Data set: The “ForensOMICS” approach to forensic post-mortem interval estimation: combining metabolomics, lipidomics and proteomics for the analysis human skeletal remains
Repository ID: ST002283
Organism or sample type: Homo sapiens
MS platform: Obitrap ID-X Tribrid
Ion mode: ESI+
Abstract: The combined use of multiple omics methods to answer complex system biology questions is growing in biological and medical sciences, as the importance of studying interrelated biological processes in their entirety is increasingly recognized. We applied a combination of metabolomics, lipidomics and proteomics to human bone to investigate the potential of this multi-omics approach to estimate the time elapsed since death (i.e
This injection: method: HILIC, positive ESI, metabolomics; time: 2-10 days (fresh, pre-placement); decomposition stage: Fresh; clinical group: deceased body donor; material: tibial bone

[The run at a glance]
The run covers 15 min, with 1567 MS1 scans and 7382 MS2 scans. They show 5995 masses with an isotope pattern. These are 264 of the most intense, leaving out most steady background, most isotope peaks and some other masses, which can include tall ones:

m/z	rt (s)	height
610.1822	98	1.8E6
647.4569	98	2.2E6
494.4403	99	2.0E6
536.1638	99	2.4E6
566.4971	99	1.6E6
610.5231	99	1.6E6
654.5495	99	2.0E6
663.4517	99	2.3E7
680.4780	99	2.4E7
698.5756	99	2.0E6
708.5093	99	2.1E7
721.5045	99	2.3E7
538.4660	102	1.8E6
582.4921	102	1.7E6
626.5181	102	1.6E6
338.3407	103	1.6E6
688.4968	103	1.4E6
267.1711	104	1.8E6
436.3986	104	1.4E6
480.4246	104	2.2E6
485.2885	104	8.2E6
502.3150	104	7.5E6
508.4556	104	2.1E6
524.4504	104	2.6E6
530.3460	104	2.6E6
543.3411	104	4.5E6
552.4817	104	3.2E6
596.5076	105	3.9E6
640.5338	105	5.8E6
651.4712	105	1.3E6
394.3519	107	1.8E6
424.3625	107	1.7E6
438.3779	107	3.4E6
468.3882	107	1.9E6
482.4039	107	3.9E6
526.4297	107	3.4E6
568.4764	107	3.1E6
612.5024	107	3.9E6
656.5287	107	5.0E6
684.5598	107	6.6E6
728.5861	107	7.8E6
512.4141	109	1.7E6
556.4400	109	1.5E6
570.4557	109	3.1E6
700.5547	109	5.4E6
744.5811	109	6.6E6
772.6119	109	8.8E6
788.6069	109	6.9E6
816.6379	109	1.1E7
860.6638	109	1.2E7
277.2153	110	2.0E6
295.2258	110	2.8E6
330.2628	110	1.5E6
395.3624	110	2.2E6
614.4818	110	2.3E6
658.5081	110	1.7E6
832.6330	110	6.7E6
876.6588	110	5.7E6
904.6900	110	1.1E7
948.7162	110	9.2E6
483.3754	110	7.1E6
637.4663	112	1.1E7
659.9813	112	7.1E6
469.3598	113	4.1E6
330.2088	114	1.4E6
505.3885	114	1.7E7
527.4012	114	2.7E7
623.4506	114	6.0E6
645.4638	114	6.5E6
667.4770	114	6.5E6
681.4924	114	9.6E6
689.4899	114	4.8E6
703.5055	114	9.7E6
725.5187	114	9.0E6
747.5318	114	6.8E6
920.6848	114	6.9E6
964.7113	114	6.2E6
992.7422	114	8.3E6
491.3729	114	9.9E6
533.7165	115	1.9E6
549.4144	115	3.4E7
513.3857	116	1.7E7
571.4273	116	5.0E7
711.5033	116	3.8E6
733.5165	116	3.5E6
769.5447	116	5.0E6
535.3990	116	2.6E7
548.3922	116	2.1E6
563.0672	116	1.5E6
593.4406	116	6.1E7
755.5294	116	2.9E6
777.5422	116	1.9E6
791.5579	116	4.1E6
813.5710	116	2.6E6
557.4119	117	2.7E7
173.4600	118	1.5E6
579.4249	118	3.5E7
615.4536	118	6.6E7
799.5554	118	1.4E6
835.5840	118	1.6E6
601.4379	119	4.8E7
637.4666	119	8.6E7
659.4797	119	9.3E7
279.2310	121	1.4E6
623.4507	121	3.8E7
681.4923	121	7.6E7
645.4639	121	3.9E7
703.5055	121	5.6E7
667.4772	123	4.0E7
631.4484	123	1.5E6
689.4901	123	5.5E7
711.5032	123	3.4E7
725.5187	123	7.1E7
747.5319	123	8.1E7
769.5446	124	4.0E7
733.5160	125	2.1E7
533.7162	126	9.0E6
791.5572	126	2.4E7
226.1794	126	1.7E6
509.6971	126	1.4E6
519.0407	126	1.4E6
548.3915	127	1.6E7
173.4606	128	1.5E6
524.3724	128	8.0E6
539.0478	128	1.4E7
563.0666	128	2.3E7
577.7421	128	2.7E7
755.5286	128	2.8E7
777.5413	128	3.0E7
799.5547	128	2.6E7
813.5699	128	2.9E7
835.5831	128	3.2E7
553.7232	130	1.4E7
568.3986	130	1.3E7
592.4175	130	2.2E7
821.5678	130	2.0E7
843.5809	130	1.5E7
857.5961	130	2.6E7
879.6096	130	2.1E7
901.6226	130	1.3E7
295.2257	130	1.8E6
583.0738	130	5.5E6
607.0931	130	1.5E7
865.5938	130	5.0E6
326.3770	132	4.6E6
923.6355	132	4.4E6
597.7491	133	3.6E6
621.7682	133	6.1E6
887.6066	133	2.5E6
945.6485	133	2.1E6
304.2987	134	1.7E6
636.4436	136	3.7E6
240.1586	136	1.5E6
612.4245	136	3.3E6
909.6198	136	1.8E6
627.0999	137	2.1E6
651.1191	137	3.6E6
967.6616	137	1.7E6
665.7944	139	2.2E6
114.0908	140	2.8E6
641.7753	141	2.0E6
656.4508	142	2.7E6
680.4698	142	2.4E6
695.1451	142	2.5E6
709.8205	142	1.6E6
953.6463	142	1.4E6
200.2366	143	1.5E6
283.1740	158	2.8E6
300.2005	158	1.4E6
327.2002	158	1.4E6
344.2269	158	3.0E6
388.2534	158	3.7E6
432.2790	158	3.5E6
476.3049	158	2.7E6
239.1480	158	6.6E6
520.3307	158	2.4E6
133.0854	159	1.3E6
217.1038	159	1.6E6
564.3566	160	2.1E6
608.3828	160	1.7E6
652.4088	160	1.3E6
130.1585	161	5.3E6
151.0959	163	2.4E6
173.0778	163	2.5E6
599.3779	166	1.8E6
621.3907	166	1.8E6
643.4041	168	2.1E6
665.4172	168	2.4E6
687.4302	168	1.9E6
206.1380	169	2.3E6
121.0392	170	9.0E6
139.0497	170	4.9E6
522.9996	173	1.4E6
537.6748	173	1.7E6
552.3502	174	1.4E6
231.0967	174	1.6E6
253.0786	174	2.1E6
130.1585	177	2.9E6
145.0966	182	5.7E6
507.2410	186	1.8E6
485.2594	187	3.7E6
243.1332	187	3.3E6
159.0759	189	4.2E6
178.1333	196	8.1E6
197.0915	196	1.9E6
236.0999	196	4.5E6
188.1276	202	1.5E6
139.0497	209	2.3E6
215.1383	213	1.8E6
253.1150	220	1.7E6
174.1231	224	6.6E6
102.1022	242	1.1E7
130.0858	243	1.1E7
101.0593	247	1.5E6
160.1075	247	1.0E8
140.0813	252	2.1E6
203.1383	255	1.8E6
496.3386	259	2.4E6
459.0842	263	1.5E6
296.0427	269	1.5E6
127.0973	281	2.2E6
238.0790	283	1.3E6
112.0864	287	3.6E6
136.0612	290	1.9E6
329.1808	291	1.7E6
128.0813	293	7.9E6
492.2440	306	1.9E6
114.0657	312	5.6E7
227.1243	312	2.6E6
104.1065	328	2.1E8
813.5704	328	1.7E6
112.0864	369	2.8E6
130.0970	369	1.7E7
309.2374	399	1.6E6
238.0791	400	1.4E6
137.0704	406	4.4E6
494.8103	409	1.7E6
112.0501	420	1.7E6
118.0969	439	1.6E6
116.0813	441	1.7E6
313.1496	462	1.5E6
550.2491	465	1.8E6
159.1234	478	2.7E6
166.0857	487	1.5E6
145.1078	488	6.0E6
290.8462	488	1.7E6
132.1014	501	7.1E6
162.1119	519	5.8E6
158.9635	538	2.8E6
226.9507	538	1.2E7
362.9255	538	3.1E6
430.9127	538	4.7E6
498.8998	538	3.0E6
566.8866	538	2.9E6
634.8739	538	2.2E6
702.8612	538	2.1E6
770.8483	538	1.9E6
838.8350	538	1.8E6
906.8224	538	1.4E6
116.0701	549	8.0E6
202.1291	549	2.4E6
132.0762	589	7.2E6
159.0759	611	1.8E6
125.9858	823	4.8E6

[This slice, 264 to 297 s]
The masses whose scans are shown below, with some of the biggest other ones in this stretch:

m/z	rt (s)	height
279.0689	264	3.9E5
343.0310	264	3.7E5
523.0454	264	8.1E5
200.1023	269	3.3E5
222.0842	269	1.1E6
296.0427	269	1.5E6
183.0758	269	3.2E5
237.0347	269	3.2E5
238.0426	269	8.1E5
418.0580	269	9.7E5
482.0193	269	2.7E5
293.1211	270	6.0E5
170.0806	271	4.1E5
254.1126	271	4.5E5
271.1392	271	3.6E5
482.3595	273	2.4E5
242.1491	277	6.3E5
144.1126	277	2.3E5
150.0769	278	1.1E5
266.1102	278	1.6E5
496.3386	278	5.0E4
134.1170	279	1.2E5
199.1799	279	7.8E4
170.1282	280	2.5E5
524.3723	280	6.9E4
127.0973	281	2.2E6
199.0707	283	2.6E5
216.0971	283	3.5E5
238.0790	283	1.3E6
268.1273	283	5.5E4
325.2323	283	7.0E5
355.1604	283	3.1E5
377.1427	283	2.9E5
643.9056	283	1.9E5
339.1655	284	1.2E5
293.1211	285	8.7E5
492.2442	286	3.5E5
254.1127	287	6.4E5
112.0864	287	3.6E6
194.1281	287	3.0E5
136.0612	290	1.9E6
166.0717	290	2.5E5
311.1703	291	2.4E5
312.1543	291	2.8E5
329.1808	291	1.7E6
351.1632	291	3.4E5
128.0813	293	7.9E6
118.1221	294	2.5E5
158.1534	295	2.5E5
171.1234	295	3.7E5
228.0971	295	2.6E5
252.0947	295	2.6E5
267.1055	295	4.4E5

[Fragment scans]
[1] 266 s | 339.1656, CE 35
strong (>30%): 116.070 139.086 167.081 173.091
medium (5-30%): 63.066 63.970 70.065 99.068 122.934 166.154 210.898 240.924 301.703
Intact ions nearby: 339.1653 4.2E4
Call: Best ion formula, uncertain: C15H23N4O5+. (p = 0.74).
Assigned peaks:
  70.065: C4H8N+
  116.070: C5H10NO2+
  139.086: C7H11N2O+
  167.081: C8H11N2O2+
  173.091: C7H13N2O3+

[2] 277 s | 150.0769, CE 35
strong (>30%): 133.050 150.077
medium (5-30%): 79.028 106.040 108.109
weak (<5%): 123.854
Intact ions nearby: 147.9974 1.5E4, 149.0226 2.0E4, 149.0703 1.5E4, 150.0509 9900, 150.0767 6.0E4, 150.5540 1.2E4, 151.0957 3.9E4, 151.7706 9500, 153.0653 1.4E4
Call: Ion C6H8N5+, likely [M+H]+ of C6H7N5; structure open. (p = 0.96).
Assigned peaks:
  79.028: C4H3N2+ (loss of C2H5N3)
  106.040: C5H4N3+ (loss of CH4N2)
  133.050: C6H5N4+ (loss of NH3)
  150.077: precursor
Ranked candidates for C6H7N5 [M+H]+:
  6-amino-9-methyl-9H-purin-9-ium, CN1C=Nc2c(N)ncnc21 0.16
  7-Methyladenine, Cn1cnc2ncnc(N)c21 0.09
  something else 0.75

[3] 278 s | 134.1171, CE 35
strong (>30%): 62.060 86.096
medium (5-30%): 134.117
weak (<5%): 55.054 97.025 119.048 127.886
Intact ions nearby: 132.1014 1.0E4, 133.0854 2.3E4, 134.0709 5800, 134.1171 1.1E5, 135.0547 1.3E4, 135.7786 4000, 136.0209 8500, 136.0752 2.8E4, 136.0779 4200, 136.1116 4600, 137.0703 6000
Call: Ion C6H16NO2+, likely [M+H]+ of C6H15NO2; structure open. (p = 0.89).
Assigned peaks:
  55.054: C4H7+
  62.060: C2H8NO+ (loss of C4H8O)
  86.096: C5H12N+ (loss of CH4O2)
  134.117: precursor

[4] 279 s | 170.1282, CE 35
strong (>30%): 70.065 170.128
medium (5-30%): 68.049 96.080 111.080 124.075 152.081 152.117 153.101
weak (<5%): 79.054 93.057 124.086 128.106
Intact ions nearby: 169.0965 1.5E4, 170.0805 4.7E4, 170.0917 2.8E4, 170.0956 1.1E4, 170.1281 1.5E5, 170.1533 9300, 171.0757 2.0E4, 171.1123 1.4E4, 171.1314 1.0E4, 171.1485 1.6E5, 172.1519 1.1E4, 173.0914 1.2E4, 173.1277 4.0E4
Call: Composition C8H16N3O+; not identified further. (p = 0.98).
Assigned peaks:
  68.049: C4H6N+
  70.065: C4H8N+
  79.054: C6H7+ (loss of C2H9N3O)
  96.080: C6H10N+ (loss of C2H6N2O)
  111.080: C7H11O+ (loss of CH5N3)
  124.075: C7H10NO+ (loss of CH6N2)
  124.086: C6H10N3+ (loss of C2H6O)
  128.106: C7H14NO+ (loss of CH2N2)
  152.117: C8H14N3+ (loss of H2O)
  153.101: C8H13N2O+ (loss of NH3)
  170.128: precursor

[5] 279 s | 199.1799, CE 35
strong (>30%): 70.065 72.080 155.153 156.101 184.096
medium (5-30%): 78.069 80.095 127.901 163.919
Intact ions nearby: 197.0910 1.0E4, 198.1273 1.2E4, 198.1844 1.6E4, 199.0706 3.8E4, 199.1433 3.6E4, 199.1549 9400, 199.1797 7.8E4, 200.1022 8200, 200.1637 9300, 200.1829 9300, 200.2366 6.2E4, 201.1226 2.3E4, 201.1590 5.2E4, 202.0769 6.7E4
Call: Composition C11H23N2O+; not identified further. This ion alone may not settle the call. (p = 0.95).
Assigned peaks:
  70.065: C4H8N+
  72.080: C4H10N+
  155.153: C9H19N2+ (loss of C2H4O)

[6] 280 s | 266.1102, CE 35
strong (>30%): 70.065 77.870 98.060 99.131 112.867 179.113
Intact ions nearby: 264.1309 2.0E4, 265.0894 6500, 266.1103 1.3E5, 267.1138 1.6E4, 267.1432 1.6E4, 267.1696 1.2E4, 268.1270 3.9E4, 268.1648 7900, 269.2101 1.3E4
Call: Ion C10H17N3NaO4+, likely [M+Na]+ of C10H17N3O4; structure open. (p = 0.78). Class: Carboxylic acids and derivatives. This ion alone may not settle the call.
Assigned peaks:
  70.065: C4H8N+
  98.060: C5H8NO+

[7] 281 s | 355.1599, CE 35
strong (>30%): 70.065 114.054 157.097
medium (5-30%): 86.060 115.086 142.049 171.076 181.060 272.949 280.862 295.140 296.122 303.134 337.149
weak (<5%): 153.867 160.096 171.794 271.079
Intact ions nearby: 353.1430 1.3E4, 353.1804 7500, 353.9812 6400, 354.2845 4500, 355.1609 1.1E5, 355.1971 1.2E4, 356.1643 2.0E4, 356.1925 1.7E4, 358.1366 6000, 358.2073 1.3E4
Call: Best ion formula, uncertain: C15H23N4O6+. (p = 0.50).
Assigned peaks:
  70.065: C4H8N+
  86.060: C4H8NO+
  114.054: C5H8NO2+
  115.086: C5H11N2O+
  142.049: C6H8NO3+
  157.097: C7H13N2O2+
  160.096: C7H14NO3+
  171.076: C7H11N2O3+
  181.060: C8H9N2O3+
  296.122: C13H18N3O5+ (loss of C2H5NO)
  337.149: C15H21N4O5+ (loss of H2O)

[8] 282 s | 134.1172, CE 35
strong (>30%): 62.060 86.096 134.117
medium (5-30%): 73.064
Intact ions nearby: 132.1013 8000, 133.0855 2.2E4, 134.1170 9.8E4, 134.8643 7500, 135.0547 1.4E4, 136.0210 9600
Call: Ion C6H16NO2+, likely [M+H]+ of C6H15NO2; structure open. (p = 0.89).
Assigned peaks:
  62.060: C2H8NO+ (loss of C4H8O)
  73.064: C4H9O+ (loss of C2H7NO)
  86.096: C5H12N+ (loss of CH4O2)
  134.117: precursor
Ranked candidates for C6H15NO2 [M+H]+:
  CC(C)(CO)[N+](C)(C)[O-] (in silico) 0.12
  2-[ethyl(hydroxy)amino]-2-methylpropan-1-ol, CCN(O)C(C)(C)CO 0.03
  something else 0.85

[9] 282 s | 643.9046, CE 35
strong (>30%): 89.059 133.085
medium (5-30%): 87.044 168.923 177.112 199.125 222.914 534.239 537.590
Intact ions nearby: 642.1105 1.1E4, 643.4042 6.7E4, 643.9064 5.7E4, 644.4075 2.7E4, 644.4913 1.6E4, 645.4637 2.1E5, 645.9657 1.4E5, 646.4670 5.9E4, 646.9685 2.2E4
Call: No confident formula. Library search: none. The spectrum may be mixed.

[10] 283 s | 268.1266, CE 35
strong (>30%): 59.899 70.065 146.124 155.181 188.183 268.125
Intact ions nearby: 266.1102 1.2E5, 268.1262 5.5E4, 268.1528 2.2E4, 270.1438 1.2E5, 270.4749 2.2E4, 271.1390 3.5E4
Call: Best ion formula, uncertain: C10H19N3NaO4+. This ion alone may not settle the call.

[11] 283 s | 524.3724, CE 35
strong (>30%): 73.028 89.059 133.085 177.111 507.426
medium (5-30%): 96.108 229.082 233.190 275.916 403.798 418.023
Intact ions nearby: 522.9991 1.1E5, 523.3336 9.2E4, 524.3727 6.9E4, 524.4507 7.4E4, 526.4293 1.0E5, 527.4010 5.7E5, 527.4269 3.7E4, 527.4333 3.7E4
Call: No confident formula. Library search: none. The spectrum may be mixed.

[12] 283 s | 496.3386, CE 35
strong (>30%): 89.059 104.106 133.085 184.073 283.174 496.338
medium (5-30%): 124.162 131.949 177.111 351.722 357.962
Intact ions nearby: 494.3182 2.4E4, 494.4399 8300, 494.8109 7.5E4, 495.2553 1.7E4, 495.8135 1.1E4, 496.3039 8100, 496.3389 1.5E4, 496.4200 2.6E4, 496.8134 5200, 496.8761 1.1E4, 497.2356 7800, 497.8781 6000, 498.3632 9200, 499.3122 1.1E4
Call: Composition C24H51NO7P+; not identified further. (p = 0.98) Class: Glycerophospholipids. The spectrum may be mixed.
Assigned peaks:
  104.106: C5H14NO+
  184.073: C5H15NO4P+
  496.338: precursor

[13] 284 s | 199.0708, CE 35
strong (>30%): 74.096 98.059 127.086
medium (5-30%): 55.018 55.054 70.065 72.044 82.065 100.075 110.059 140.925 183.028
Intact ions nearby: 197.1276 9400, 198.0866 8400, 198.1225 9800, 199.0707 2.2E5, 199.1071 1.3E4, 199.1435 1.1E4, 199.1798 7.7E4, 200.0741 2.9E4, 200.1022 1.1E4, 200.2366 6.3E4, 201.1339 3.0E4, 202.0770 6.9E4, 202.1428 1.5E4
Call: Composition C8H11N2O4+; not identified further. This ion alone may not settle the call. (p = 0.94).
Assigned peaks:
  55.018: C3H3O+
  55.054: C4H7+
  70.065: C4H8N+
  72.044: C3H6NO+
  82.065: C5H8N+
  98.059: C5H8NO+
  100.075: C5H10NO+ (loss of C3HNO3)
  110.059: C6H8NO+ (loss of C2H3NO3)
  127.086: C6H11N2O+ (loss of C2O3)

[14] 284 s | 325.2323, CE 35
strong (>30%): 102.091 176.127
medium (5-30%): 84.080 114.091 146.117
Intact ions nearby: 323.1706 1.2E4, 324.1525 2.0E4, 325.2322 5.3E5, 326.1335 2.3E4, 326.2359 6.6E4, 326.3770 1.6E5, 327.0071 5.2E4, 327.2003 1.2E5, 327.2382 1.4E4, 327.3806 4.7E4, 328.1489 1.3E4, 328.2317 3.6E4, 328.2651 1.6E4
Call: Ranked ion formulas (unconfirmed): C14H33N2O6+ 0.54. Under C14H33N2O6+: fragment formulas: 176.127 C8H18NO3+, 146.117 C7H16NO2+, 114.091 C6H12NO+, 102.091 C5H12NO+, 84.080 C5H10N+. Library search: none.

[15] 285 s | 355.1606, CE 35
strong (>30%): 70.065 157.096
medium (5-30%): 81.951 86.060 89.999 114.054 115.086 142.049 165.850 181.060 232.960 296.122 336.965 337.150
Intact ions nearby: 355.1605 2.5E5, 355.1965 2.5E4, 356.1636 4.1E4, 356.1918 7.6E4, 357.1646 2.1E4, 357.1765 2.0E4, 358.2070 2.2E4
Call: Best ion formula, uncertain: C15H23N4O6+. (p = 0.50).
Assigned peaks:
  70.065: C4H8N+
  86.060: C4H8NO+
  114.054: C5H8NO2+
  115.086: C5H11N2O+
  142.049: C6H8NO3+
  157.096: C7H13N2O2+
  181.060: C8H9N2O3+
  296.122: C13H18N3O5+ (loss of C2H5NO)
  337.150: C15H21N4O5+ (loss of H2O)

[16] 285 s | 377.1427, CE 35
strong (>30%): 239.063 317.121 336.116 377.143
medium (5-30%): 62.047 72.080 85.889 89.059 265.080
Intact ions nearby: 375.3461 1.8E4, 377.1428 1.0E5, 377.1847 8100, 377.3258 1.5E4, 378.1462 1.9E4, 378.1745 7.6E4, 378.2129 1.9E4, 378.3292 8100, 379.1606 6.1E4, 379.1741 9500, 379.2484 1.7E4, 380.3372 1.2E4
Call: Precursor loses C2H4O2 to 317.121. No confident formula. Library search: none.

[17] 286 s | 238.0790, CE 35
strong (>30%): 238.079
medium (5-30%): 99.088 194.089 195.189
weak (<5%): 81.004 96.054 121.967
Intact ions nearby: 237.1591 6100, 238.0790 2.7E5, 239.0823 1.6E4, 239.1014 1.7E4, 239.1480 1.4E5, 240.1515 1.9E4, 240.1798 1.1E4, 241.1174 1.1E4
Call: Best ion formula, uncertain: C8H13N3NaO4+. A better scan would help confirm this. (p = 0.82).
Assigned peaks:
  194.089: C7H13N3NaO2+ (loss of CO2)
  238.079: precursor

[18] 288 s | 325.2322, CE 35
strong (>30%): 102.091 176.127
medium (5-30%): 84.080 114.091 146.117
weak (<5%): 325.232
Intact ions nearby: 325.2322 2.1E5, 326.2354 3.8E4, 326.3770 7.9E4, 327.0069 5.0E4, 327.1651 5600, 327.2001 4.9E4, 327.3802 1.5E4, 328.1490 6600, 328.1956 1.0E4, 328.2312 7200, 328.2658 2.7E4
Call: Ranked ion formulas (unconfirmed): C14H33N2O6+ 0.37. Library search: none.

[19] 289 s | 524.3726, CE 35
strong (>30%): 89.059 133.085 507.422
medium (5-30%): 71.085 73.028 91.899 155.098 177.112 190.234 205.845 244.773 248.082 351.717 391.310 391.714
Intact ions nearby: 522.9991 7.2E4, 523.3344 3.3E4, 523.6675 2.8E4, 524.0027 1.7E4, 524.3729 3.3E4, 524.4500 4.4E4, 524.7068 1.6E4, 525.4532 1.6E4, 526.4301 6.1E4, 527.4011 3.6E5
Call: No confident formula. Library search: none. The spectrum may be mixed.

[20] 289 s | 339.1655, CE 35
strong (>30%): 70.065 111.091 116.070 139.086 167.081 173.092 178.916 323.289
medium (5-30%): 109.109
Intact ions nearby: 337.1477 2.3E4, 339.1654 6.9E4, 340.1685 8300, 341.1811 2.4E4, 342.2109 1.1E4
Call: Ion C15H23N4O5+, likely [M+H]+ of C15H22N4O5; structure open. (p = 0.72).
Assigned peaks:
  70.065: C4H8N+
  111.091: C6H11N2+
  116.070: C5H10NO2+
  139.086: C7H11N2O+
  167.081: C8H11N2O2+
  173.092: C7H13N2O3+

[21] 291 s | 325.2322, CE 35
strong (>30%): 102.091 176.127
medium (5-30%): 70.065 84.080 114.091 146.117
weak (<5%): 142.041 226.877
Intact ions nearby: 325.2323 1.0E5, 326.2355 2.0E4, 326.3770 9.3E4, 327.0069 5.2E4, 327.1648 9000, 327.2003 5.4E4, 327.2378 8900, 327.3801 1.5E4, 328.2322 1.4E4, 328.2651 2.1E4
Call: Ranked ion formulas (unconfirmed): C14H33N2O6+ 0.43. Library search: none.

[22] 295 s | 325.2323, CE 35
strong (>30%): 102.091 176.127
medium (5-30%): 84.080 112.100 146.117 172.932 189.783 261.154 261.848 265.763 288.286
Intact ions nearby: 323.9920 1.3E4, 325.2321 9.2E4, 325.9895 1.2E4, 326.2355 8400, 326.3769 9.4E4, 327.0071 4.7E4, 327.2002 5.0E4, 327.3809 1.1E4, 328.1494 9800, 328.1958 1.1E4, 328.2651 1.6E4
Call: Ranked ion formulas (unconfirmed): C14H33N2O6+ 0.18. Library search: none.

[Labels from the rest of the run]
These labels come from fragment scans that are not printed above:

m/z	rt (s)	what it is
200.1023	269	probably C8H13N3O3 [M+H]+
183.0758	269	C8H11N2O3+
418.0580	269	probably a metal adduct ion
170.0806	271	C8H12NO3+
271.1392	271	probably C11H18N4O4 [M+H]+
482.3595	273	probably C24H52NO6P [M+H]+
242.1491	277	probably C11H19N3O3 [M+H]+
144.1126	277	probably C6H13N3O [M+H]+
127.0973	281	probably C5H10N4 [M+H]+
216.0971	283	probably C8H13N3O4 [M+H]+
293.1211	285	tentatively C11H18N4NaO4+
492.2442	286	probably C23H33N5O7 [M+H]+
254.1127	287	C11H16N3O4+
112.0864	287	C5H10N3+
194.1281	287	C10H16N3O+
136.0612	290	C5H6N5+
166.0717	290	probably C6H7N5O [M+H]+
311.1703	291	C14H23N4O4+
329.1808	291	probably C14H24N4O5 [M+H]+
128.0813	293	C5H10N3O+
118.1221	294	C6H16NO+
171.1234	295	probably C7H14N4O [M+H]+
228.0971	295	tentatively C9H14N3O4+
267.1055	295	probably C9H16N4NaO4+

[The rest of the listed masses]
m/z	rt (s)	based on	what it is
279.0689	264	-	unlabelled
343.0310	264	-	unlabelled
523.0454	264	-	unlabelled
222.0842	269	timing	probably [M+Na]+ of the molecule that gives 200.1023 (C8H13N3O3)
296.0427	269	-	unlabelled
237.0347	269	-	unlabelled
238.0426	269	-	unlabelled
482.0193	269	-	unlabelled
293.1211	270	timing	probably [M+Na]+ of the molecule that gives 271.1392 (C11H18N4O4)
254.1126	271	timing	probably [M+H-NH3]+ of the molecule that gives 271.1392 (C11H18N4O4)
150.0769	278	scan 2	probably C6H7N5 [M+H]+
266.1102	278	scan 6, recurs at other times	probably C10H17N3O4 [M+Na]+ (perhaps background, or a peak's tail)
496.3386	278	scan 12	C24H51NO7P+ (the spectrum may be mixed)
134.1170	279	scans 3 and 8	probably C6H15NO2 [M+H]+
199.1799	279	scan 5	probably C11H23N2O+
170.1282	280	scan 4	C8H16N3O+
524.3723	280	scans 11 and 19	unlabelled
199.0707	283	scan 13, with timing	probably [M+H-NH3]+ of the molecule that gives 216.0971 (C8H13N3O4)
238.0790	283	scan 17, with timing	probably [M+Na]+ of the molecule that gives 216.0971 (C8H13N3O4)
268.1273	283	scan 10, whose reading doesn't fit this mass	unlabelled
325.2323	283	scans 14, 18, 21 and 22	unlabelled
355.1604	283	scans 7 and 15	tentatively C15H23N4O6+
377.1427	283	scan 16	unlabelled
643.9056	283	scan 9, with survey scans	probably an isotope peak of 643.4040
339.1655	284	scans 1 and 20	probably C15H22N4O5 [M+H]+
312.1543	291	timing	probably [M+H-NH3]+ of the molecule that gives 329.1808 (C14H24N4O5)
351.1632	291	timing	probably [M+Na]+ of the molecule that gives 329.1808 (C14H24N4O5)
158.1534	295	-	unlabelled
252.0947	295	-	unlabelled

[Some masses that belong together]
- At 269 s, 2 masses probably come from one molecule, C8H13N3O3: 200.1023 [M+H]+ and 222.0842 [M+Na]+.
- At 271 s, 3 masses probably come from one molecule, C11H18N4O4: 271.1392 [M+H]+, 293.1211 [M+Na]+ and 254.1126 [M+H-NH3]+.
- At 283 s, 3 masses probably come from one molecule, C8H13N3O4: 216.0971 [M+H]+, 238.0790 [M+Na]+ and 199.0707 [M+H-NH3]+.
- At 291 s, 3 masses probably come from one molecule, C14H24N4O5: 329.1808 [M+H]+, 351.1632 [M+Na]+ and 312.1543 [M+H-NH3]+.